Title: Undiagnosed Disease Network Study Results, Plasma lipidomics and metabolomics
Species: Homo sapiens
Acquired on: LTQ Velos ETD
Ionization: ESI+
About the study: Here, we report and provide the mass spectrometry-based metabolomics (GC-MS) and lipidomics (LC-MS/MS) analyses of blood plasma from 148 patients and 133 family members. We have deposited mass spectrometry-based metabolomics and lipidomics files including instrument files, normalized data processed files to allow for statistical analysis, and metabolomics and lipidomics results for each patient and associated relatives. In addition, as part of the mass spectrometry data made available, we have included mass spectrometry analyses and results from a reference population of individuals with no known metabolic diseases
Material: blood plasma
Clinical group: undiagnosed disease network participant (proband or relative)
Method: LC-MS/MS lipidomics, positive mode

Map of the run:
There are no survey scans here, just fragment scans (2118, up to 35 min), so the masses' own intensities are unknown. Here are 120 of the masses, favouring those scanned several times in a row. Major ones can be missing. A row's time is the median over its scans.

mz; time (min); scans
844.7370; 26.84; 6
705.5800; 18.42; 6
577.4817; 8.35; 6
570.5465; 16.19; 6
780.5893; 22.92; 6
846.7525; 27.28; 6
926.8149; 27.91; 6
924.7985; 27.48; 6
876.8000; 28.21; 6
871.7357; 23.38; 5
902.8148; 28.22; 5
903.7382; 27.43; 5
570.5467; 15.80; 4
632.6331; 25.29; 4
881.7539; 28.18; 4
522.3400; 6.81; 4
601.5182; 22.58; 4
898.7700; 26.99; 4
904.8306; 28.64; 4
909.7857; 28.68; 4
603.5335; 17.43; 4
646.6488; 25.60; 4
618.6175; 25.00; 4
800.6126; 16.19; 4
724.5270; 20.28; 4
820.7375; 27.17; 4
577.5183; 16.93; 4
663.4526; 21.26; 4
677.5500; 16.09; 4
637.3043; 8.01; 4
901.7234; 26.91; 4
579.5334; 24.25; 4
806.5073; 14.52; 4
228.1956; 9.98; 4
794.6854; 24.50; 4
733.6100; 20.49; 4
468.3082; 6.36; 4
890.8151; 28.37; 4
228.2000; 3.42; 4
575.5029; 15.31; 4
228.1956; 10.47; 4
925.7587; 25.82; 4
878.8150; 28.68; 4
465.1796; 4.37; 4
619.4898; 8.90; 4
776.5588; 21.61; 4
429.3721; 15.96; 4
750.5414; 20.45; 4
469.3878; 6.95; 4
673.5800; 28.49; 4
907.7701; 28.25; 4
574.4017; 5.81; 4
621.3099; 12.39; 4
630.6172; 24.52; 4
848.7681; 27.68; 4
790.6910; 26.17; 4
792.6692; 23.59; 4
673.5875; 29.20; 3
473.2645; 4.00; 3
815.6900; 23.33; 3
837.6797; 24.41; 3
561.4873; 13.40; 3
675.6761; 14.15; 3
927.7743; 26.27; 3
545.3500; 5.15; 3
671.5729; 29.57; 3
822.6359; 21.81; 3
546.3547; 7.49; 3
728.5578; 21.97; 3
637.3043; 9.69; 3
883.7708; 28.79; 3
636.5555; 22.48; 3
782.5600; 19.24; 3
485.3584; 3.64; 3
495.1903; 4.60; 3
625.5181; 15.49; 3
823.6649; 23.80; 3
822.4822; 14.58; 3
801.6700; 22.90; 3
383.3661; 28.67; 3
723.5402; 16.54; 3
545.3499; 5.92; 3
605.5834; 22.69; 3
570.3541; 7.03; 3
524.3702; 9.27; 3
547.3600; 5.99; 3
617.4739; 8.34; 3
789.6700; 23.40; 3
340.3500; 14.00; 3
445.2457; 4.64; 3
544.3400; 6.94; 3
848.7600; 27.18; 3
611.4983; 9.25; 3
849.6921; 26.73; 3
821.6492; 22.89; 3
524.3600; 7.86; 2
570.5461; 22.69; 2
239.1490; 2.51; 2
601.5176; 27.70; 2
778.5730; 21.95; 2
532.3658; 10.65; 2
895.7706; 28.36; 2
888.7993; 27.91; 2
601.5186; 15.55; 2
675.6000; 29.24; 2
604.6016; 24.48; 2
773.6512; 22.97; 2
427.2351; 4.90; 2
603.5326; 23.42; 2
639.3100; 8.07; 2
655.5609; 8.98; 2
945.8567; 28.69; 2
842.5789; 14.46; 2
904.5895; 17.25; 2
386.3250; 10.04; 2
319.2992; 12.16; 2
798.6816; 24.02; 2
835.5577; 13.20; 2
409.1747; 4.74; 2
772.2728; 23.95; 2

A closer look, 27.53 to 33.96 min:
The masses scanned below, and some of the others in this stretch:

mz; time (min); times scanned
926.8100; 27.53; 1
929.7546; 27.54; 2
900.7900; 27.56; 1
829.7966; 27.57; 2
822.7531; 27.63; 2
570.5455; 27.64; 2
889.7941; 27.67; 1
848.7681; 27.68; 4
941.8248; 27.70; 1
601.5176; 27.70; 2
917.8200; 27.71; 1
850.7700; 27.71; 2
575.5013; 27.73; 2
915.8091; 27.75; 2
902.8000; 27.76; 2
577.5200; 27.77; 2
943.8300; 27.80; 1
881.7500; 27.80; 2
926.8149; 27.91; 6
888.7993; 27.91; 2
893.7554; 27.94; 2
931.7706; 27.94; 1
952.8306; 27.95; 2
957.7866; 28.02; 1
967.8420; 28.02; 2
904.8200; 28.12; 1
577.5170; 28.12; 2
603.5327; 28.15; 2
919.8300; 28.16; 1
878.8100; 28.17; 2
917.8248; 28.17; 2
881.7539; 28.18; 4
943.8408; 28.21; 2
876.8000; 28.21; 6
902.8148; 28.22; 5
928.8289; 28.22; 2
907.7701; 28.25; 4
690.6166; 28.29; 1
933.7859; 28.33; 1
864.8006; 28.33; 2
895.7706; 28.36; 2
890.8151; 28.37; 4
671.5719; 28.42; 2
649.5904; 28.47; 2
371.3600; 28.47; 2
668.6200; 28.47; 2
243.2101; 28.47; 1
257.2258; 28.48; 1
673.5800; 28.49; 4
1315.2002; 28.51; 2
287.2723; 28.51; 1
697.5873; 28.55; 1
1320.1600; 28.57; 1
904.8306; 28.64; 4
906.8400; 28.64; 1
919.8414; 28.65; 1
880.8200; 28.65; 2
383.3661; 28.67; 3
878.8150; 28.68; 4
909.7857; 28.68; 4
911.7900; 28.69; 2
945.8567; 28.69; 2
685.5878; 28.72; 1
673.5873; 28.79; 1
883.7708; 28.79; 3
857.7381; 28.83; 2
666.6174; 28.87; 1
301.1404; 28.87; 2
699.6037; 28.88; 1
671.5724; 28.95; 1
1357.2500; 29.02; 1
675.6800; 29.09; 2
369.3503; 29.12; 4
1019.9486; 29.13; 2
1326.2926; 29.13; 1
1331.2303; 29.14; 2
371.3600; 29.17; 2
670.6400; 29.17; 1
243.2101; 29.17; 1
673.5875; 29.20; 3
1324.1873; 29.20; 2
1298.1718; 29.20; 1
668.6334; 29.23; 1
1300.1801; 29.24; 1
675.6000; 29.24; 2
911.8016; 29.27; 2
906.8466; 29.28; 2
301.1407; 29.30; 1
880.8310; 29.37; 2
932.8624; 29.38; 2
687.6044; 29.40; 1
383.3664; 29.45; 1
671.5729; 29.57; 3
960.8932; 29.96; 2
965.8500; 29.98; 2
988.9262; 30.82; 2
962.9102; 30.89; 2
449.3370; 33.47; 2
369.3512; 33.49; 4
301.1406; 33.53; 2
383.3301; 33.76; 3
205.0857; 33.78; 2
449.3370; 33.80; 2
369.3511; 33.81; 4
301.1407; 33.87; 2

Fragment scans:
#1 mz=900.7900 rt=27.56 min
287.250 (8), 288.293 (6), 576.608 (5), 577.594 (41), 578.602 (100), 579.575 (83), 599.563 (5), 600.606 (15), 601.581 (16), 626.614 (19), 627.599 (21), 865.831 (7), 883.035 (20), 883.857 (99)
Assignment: Ion formula probably C57H104NO6+. The selected precursor is its M+2 isotope peak.

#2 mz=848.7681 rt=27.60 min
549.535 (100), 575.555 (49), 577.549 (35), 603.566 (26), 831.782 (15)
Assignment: Ion formula probably C53H102NO6+. This scan alone may not settle the call.

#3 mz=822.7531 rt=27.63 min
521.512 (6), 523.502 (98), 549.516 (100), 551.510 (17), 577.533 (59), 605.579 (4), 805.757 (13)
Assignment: Ion formula probably C51H100NO6+. This scan alone may not settle the call.

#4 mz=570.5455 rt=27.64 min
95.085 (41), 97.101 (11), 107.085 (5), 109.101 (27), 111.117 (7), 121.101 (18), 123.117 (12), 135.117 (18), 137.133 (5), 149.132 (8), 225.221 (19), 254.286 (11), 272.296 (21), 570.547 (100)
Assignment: Small ions: 149.132 C11H17+, 137.133 C10H17+, 135.117 C10H15+, 123.117 C9H15+, 121.101 C9H13+, 111.117 C8H15+, 109.101 C8H13+, 107.085 C8H11+, 97.101 C7H13+, 95.085 C7H11+.

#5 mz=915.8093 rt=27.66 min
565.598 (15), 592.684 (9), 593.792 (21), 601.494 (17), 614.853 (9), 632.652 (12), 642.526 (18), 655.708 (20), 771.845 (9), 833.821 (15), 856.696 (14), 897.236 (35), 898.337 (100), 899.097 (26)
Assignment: Ion formula probably C57H107N2O6+. Another ion of the same compound would help confirm this.

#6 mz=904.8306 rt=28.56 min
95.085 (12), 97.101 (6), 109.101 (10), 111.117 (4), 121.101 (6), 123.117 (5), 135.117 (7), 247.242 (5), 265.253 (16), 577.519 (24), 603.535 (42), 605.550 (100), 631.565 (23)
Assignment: triacylglycerol; TG 54:2; C57H106O6; [M+NH4]+. Sum composition; the individual chains are not resolved.
Fragment ions:
  m/z 95.085 C7H11+
  m/z 97.101 C7H13+
  m/z 109.101 C8H13+
  m/z 111.117 C8H15+
  m/z 121.101 C9H13+
  m/z 123.117 C9H15+
  m/z 135.117 C10H15+
  m/z 247.242 C18H31+
  m/z 265.253 C18H33O+
  m/z 577.519 C37H69O4+
  m/z 603.535 C39H71O4+
  m/z 605.550 C39H73O4+
  m/z 631.565 C41H75O4+

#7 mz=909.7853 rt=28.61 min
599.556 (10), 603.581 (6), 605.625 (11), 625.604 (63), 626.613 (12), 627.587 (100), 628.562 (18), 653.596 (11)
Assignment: Elutes with scan 6, and together they fit one molecule, C57H106O6, as [M+NH4]+ there and [M+Na]+ here. That would make the ion C57H106NaO6+.

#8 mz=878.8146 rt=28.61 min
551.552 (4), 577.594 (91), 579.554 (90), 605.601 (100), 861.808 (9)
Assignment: Ion formula probably C55H108NO6+. This scan alone may not settle the call.

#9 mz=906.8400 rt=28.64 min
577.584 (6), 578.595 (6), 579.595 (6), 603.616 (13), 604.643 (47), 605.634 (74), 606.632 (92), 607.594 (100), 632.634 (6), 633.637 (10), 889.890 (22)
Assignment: Ion formula probably C57H110NO6+. The selected precursor is its M+2 isotope peak.

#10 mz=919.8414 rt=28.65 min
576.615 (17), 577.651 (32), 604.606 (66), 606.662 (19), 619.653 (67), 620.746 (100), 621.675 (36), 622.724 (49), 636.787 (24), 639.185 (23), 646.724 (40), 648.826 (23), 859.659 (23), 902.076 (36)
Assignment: Ion formula probably C57H111N2O6+. Another ion of the same compound would help confirm this.

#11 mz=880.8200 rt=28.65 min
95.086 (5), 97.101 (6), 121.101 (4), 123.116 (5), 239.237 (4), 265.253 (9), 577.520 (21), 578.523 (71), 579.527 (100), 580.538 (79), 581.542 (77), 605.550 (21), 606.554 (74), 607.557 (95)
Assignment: Ion formula probably C55H108NO6+. The selected precursor is its M+2 isotope peak.

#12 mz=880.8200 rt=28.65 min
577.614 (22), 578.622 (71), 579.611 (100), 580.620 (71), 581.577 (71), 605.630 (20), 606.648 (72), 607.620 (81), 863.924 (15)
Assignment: Ion formula probably C55H108NO6+. The selected precursor is its M+2 isotope peak.

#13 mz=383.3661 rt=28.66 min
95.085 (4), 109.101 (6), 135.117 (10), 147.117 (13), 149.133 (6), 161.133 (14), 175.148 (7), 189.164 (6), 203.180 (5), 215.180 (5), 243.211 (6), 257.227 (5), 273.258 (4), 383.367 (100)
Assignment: The ion is C28H47+. Class: Steroids and steroid derivatives.
Fragment ions:
  m/z 95.085 C7H11+
  m/z 109.101 C8H13+
  m/z 135.117 C10H15+
  m/z 147.117 C11H15+
  m/z 149.133 C11H17+
  m/z 161.133 C12H17+
  m/z 175.148 C13H19+
  m/z 189.164 C14H21+
  m/z 203.180 C15H23+
  m/z 215.180 C16H23+
  m/z 243.211 C18H27+
  m/z 257.227 C19H29+
  m/z 273.258 C20H33+
  m/z 383.367 C28H47+ (precursor)

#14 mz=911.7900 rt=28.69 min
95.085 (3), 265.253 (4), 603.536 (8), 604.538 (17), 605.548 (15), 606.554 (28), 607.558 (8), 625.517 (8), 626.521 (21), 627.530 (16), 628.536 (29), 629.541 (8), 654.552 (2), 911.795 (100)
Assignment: Ion formula probably C57H106NaO6+. The selected precursor is its M+2 isotope peak.

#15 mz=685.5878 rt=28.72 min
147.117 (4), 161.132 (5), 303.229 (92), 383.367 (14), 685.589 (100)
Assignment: [M+Na]+ of C46H78O2; a weak lead is SE 28:1/18:2, CCCCCC=CCC=CCCCCCCCC(=O)OC1CCC2(C)C(=CCC3C2CCC2(C)C(C(C)CCC(C)C(C)C)CCC32)C1 or something close to it. Class: Steroids and steroid derivatives.
Fragment ions:
  m/z 147.117 C11H15+
  m/z 161.132 C12H17+
  m/z 303.229 C18H32NaO2+
  m/z 383.367 C28H47+
  m/z 685.589 C46H78NaO2+ (precursor)

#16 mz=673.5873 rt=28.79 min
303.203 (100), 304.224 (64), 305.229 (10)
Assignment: The ion is C45H78NaO2+. This scan alone may not settle the call.

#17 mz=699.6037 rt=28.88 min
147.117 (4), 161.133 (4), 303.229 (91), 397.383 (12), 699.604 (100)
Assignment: [M+Na]+ of C47H80O2; probably SE 29:1/18:2, CCCCCC=CCC=CCCCCCCCC(=O)OC1CCC2(C)C(=CCC3C2CCC2(C)C(C(C)CCC(CC)C(C)C)CCC32)C1 or a near isomer. Class: Steroids and steroid derivatives.
Fragment ions:
  m/z 147.117 C11H15+
  m/z 161.133 C12H17+
  m/z 303.229 C18H32NaO2+
  m/z 397.383 C29H49+
  m/z 699.604 C47H80NaO2+ (precursor)

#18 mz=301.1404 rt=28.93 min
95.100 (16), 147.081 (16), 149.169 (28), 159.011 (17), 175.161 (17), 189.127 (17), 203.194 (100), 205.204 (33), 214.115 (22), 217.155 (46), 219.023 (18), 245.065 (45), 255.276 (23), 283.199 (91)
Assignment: Ion formula probably C16H22NaO4+. This scan alone may not settle the call. Some main peaks are unassigned, so the spectrum may be mixed.

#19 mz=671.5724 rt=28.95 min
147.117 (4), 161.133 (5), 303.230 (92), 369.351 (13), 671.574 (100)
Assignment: A weak lead: CE 18:2, C45H76O2, [M+Na]+.
Fragment ions:
  m/z 147.117 C11H15+
  m/z 161.133 C12H17+
  m/z 303.230 C18H32NaO2+
  m/z 369.351 C27H45+
  m/z 671.574 C45H76NaO2+ (precursor)

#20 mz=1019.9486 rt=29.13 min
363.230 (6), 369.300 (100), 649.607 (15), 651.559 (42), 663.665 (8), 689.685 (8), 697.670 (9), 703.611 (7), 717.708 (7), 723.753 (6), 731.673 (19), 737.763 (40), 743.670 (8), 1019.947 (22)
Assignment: Ion formula probably C72H123O2+. This scan alone may not settle the call. Some main peaks are unassigned, so the spectrum may be mixed.

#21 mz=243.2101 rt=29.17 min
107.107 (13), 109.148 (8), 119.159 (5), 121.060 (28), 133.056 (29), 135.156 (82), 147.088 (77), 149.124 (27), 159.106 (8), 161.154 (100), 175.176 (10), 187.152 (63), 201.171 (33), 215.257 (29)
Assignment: The ion is C18H27+. This scan alone may not settle the call. Some main peaks are unassigned, so the spectrum may be mixed.

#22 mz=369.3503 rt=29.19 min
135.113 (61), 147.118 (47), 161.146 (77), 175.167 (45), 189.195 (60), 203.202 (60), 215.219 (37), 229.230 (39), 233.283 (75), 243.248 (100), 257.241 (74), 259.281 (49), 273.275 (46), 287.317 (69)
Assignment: Ion formula probably C27H45+. This scan alone may not settle the call. Some main peaks are unassigned, so the spectrum may be mixed.

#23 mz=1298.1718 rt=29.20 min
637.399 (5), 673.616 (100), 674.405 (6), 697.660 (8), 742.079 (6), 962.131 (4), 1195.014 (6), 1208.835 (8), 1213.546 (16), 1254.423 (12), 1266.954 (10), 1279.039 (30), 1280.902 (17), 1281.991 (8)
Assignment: Ion formula probably C90H153O4+. Another ion of the same compound would help confirm this.

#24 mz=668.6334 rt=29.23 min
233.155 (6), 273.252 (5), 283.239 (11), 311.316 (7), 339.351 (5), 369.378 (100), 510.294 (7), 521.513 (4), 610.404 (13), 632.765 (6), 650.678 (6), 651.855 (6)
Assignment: Ion formula probably C45H82NO2+. This scan alone may not settle the call. Some main peaks are unassigned, so the spectrum may be mixed.

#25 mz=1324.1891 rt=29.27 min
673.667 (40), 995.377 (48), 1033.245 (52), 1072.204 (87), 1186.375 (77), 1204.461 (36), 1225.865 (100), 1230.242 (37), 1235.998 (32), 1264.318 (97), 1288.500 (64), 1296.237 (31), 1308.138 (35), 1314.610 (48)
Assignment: Ion formula probably C90H156NaO4+. Another ion of the same compound would help confirm this.

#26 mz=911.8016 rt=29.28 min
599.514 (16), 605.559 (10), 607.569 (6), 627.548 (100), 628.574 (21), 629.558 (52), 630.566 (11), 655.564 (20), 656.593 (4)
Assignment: Ion formula probably C57H108NaO6+.

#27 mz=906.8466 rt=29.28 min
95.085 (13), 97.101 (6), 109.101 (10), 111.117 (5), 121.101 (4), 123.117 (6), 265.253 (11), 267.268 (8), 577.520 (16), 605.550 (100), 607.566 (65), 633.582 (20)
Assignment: Level 3: TG 54:1 | C57H108O6 | [M+NH4]+.
Fragment ions:
  m/z 95.085 C7H11+
  m/z 97.101 C7H13+
  m/z 109.101 C8H13+
  m/z 111.117 C8H15+
  m/z 121.101 C9H13+
  m/z 123.117 C9H15+
  m/z 265.253 C18H33O+
  m/z 267.268 C18H35O+
  m/z 577.520 C37H69O4+
  m/z 605.550 C39H73O4+
  m/z 607.566 C39H75O4+
  m/z 633.582 C41H77O4+

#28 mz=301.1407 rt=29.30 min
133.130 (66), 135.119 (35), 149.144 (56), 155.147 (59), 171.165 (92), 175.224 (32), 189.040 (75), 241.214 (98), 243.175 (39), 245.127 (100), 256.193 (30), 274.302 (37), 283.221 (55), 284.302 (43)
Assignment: Ion formula probably C16H22NaO4+. This scan alone may not settle the call.

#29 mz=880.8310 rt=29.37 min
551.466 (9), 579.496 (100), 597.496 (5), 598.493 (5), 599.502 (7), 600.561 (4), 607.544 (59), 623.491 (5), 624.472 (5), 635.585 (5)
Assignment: The ion is C55H110NO6+. This scan alone may not settle the call. Some main peaks are unassigned, so the spectrum may be mixed.

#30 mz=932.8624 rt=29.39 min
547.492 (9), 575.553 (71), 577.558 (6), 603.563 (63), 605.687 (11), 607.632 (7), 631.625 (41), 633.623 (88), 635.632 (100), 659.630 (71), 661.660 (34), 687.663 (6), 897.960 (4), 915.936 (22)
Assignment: The ion is C59H114NO6+. This scan alone may not settle the call.

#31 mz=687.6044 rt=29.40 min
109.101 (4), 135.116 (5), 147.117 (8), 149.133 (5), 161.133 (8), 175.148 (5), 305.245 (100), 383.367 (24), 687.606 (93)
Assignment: [M+Na]+ of C46H80O2; probably SE 28:1/18:1, CCCCCCCCC=CCCCCCCCC(=O)OC1CCC2(C)C(=CCC3C2CCC2(C)C(C(C)CCC(C)C(C)C)CCC32)C1 or a near isomer. Class: Steroids and steroid derivatives.
Fragment ions:
  m/z 109.101 C8H13+
  m/z 135.116 C10H15+
  m/z 147.117 C11H15+
  m/z 149.133 C11H17+
  m/z 161.133 C12H17+
  m/z 175.148 C13H19+
  m/z 305.245 C18H34NaO2+
  m/z 383.367 C28H47+
  m/z 687.606 C46H80NaO2+ (precursor)
Candidates for C46H80O2 [M+Na]+, with the chance of each:
  SE 28:1/18:1, CCCCCCCCC=CCCCCCCCC(=O)OC1CCC2(C)C(=CCC3C2CCC2(C)C(C(C)CCC(C)C(C)C)CCC32)C1 (30%)
  CCCCCCCCC=CCCCCCCCC(=O)OC1CCC2(C)C(=CCC3C2CCC2(C)C(C(C)CCCC(C)CC)CCC32)C1 (3%)
  something else (67%)

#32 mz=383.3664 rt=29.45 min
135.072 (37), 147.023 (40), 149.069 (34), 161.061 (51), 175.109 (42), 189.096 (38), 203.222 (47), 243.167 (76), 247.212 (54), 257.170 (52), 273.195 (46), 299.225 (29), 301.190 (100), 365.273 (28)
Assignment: The ion is C28H47+. This scan alone may not settle the call. Some main peaks are unassigned, so the spectrum may be mixed.

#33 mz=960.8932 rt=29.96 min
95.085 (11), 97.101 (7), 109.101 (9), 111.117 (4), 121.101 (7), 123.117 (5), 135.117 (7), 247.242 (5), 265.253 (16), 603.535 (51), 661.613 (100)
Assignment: triacylglycerol; TG 58:2; C61H114O6; [M+NH4]+.
Fragment ions:
  m/z 95.085 C7H11+
  m/z 97.101 C7H13+
  m/z 109.101 C8H13+
  m/z 111.117 C8H15+
  m/z 121.101 C9H13+
  m/z 123.117 C9H15+
  m/z 135.117 C10H15+
  m/z 247.242 C18H31+
  m/z 265.253 C18H33O+
  m/z 603.535 C39H71O4+
  m/z 661.613 C43H81O4+

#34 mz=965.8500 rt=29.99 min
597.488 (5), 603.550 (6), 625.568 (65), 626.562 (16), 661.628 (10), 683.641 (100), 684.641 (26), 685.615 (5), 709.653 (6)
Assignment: Comes out with scan 33, and together they fit one molecule, C61H114O6, as [M+NH4]+ there and [M+Na]+ here. The ion is then C61H114NaO6+.

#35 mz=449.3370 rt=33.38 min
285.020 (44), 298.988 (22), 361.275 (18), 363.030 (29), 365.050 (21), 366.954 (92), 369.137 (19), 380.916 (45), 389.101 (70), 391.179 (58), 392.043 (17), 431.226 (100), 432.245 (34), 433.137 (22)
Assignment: Ion formula probably C26H45N2O4+. This scan alone may not settle the call. Some main peaks are unassigned, so the spectrum may be mixed.

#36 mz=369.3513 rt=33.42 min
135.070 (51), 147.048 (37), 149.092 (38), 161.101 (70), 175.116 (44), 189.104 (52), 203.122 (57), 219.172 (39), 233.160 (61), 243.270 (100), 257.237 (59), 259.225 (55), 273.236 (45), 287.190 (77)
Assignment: The ion is C27H45+. This scan alone may not settle the call. Some main peaks are unassigned, so the spectrum may be mixed.

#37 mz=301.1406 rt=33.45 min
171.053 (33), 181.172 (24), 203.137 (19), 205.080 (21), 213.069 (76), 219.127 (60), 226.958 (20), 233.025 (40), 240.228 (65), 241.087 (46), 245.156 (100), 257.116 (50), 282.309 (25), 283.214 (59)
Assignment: Ion formula probably C16H22NaO4+. This scan alone may not settle the call.

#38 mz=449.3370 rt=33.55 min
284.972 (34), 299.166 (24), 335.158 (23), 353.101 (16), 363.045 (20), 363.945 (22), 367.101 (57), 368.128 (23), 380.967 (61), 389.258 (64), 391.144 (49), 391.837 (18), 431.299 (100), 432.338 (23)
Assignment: Ion formula probably C26H45N2O4+. This scan alone may not settle the call. Some main peaks are unassigned, so the spectrum may be mixed.

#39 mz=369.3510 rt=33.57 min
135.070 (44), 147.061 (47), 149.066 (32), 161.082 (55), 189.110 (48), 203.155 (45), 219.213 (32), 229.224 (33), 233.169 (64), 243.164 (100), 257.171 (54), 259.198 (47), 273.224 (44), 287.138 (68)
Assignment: The ion is C27H45+. This scan alone may not settle the call. Some main peaks are unassigned, so the spectrum may be mixed.

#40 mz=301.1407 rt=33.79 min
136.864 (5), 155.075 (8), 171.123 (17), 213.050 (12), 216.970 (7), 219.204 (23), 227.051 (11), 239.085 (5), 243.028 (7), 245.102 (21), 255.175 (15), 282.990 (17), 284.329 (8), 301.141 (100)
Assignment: Ion formula probably C16H22NaO4+. This scan alone may not settle the call.

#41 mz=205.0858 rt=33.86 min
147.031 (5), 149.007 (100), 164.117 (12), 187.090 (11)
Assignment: Ion formula probably C12H13O3+. This scan alone may not settle the call. Some main peaks are unassigned, so the spectrum may be mixed.

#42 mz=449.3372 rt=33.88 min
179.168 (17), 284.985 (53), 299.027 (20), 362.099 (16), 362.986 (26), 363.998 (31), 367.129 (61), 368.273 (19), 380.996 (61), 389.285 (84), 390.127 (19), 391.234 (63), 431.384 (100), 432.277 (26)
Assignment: Ion formula probably C26H45N2O4+. This scan alone may not settle the call. Some main peaks are unassigned, so the spectrum may be mixed.

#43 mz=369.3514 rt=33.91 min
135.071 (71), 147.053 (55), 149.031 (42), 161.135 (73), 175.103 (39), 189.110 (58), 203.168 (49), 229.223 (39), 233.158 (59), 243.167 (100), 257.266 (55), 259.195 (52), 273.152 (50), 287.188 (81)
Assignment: The ion is C27H45+. This scan alone may not settle the call. Some main peaks are unassigned, so the spectrum may be mixed.

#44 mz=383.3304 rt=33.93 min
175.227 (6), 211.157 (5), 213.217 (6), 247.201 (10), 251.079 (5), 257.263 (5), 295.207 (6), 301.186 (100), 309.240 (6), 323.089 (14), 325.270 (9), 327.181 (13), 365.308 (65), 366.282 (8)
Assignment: Ion formula probably C27H43O+. This scan alone may not settle the call. Some main peaks are unassigned, so the spectrum may be mixed.

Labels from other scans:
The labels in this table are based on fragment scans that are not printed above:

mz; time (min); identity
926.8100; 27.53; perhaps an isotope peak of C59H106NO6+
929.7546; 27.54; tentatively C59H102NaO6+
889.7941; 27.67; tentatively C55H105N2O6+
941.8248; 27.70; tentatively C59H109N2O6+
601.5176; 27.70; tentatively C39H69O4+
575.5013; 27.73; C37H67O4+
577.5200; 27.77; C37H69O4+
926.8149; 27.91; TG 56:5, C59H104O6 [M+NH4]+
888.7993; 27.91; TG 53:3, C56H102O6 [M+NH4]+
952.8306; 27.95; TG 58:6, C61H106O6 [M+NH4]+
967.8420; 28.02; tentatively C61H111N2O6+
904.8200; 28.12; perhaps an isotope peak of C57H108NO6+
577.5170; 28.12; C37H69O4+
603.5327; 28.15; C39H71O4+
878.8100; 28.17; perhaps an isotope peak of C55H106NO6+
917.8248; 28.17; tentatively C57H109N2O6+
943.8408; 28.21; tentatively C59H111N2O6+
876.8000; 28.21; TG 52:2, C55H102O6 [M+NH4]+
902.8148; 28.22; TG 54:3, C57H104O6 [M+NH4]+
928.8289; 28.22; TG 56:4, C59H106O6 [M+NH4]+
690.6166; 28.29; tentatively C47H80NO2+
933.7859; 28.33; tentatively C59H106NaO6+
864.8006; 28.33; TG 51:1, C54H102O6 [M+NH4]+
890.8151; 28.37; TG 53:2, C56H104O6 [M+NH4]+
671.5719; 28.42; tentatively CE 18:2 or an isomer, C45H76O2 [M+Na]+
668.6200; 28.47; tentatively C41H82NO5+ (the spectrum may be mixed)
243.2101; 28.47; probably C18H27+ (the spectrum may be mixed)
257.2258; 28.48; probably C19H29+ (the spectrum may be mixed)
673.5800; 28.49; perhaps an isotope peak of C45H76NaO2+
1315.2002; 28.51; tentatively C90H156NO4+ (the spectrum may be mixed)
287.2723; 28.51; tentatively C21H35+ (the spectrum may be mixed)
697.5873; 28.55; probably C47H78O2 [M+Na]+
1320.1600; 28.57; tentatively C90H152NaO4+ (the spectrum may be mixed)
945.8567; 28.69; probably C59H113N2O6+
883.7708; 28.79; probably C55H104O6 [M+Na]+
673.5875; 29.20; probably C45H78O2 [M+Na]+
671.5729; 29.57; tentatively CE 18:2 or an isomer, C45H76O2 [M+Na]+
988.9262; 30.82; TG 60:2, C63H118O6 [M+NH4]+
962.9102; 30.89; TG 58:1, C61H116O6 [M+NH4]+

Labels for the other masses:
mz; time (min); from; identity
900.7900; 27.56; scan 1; perhaps an isotope peak of C57H104NO6+
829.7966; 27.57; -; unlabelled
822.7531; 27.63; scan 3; tentatively C51H100NO6+
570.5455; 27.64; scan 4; unlabelled
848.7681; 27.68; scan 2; tentatively C53H102NO6+
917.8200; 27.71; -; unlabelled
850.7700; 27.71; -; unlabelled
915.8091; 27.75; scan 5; tentatively C57H107N2O6+
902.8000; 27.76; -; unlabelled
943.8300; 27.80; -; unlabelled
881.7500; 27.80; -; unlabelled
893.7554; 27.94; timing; probably [M+Na]+ of the molecule that gives 888.7993 (TG 53:3)
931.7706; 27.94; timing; probably [M+Na]+ of the molecule that gives 926.8149 (TG 56:5)
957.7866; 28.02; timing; probably [M+Na]+ of the molecule that gives 952.8306 (TG 58:6)
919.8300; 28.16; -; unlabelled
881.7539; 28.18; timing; probably [M+Na]+ of the molecule that gives 876.8000 (TG 52:2)
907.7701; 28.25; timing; probably [M+Na]+ of the molecule that gives 902.8148 (TG 54:3)
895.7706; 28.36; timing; probably [M+Na]+ of the molecule that gives 890.8151 (TG 53:2)
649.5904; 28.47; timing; probably [M+H]+ of the molecule that gives 671.5719 (tentatively CE 18:2 or an isomer)
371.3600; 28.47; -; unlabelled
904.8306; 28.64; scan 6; TG 54:2, C57H106O6 [M+NH4]+
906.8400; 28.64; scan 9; perhaps an isotope peak of C57H110NO6+
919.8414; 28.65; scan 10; tentatively C57H111N2O6+
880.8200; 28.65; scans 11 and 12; perhaps an isotope peak of C55H108NO6+
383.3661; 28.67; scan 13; C28H47+
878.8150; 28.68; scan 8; tentatively C55H108NO6+
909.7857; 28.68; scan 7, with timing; probably [M+Na]+ of the molecule that gives 904.8306 (TG 54:2)
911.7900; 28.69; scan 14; perhaps an isotope peak of C57H106NaO6+
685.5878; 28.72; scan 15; tentatively SE 28:1/18:2 or an isomer, C46H78O2 [M+Na]+
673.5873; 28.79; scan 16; probably C45H78NaO2+
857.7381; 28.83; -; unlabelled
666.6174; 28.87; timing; probably [M+NH4]+ of the molecule that gives 671.5724 (tentatively CE 18:2)
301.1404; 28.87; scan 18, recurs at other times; tentatively C16H22NaO4+ (the spectrum may be mixed) (perhaps background, or a peak's tail)
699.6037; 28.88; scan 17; likely SE 29:1/18:2 or an isomer, C47H80O2 [M+Na]+
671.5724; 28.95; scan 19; tentatively CE 18:2, C45H76O2 [M+Na]+
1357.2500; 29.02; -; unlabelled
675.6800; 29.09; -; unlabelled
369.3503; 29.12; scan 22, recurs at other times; tentatively C27H45+ (the spectrum may be mixed) (perhaps background, or a peak's tail)
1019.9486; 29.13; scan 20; tentatively C72H123O2+ (the spectrum may be mixed)
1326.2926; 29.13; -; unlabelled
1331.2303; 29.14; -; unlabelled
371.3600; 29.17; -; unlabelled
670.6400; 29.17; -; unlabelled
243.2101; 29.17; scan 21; probably C18H27+ (the spectrum may be mixed)
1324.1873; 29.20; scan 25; tentatively C90H156NaO4+
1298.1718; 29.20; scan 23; tentatively C90H153O4+
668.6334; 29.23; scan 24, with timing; probably [M+NH4]+ of the molecule that gives 673.5875 (C45H78O2)
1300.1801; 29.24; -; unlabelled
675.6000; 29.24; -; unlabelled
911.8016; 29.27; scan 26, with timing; probably [M+Na]+ of the molecule that gives 906.8466 (TG 54:1)
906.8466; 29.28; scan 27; TG 54:1, C57H108O6 [M+NH4]+
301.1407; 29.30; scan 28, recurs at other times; tentatively C16H22NaO4+ (perhaps background, or a peak's tail)
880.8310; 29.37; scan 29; probably C55H110NO6+ (the spectrum may be mixed)
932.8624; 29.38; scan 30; probably C59H114NO6+
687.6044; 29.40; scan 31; likely SE 28:1/18:1 or an isomer, C46H80O2 [M+Na]+
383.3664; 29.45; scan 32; probably C28H47+ (the spectrum may be mixed)
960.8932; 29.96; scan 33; TG 58:2, C61H114O6 [M+NH4]+
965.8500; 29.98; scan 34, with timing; probably [M+Na]+ of the molecule that gives 960.8932 (TG 58:2)
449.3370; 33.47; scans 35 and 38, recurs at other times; tentatively C26H45N2O4+ (the spectrum may be mixed) (perhaps background, or a peak's tail)
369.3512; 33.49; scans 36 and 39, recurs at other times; probably C27H45+ (the spectrum may be mixed) (perhaps background, or a peak's tail)
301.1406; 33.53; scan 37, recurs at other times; tentatively C16H22NaO4+ (perhaps background, or a peak's tail)
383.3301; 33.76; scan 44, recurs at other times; tentatively C27H43O+ (the spectrum may be mixed) (perhaps background, or a peak's tail)
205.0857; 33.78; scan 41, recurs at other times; tentatively C12H13O3+ (the spectrum may be mixed) (perhaps background, or a peak's tail)
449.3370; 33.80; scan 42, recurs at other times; tentatively C26H45N2O4+ (the spectrum may be mixed) (perhaps background, or a peak's tail)
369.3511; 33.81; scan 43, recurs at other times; probably C27H45+ (the spectrum may be mixed) (perhaps background, or a peak's tail)
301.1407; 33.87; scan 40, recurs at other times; tentatively C16H22NaO4+ (perhaps background, or a peak's tail)

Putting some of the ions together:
- At 27.91 min, 2 masses probably come from one molecule, TG 56:5 (C59H104O6): 926.8149 [M+NH4]+ and 931.7706 [M+Na]+.
- At 27.91 min, 2 masses probably come from one molecule, TG 53:3 (C56H102O6): 888.7993 [M+NH4]+ and 893.7554 [M+Na]+.
- At 27.95 min, 2 masses probably come from one molecule, TG 58:6 (C61H106O6): 952.8306 [M+NH4]+ and 957.7866 [M+Na]+.
- At 28.21 min, 2 masses probably come from one molecule, TG 52:2 (C55H102O6): 876.8000 [M+NH4]+ and 881.7539 [M+Na]+.
- At 28.22 min, 2 masses probably come from one molecule, TG 54:3 (C57H104O6): 902.8148 [M+NH4]+ and 907.7701 [M+Na]+.
- At 28.37 min, 2 masses probably come from one molecule, TG 53:2 (C56H104O6): 890.8151 [M+NH4]+ and 895.7706 [M+Na]+.
- At 28.42 min, 2 masses probably come from one molecule, tentatively CE 18:2 or an isomer (C45H76O2): 671.5719 [M+Na]+ and 649.5904 [M+H]+.
- At 28.64 min, 2 masses probably come from one molecule, TG 54:2 (C57H106O6): 904.8306 [M+NH4]+ and 909.7857 [M+Na]+.
- At 28.95 min, 2 masses probably come from one molecule, tentatively CE 18:2 (C45H76O2): 671.5724 [M+Na]+ and 666.6174 [M+NH4]+.
- At 29.20 min, 2 masses probably come from one molecule, C45H78O2: 673.5875 [M+Na]+ and 668.6334 [M+NH4]+.
- At 29.28 min, 2 masses probably come from one molecule, TG 54:1 (C57H108O6): 906.8466 [M+NH4]+ and 911.8016 [M+Na]+.
- At 29.96 min, 2 masses probably come from one molecule, TG 58:2 (C61H114O6): 960.8932 [M+NH4]+ and 965.8500 [M+Na]+.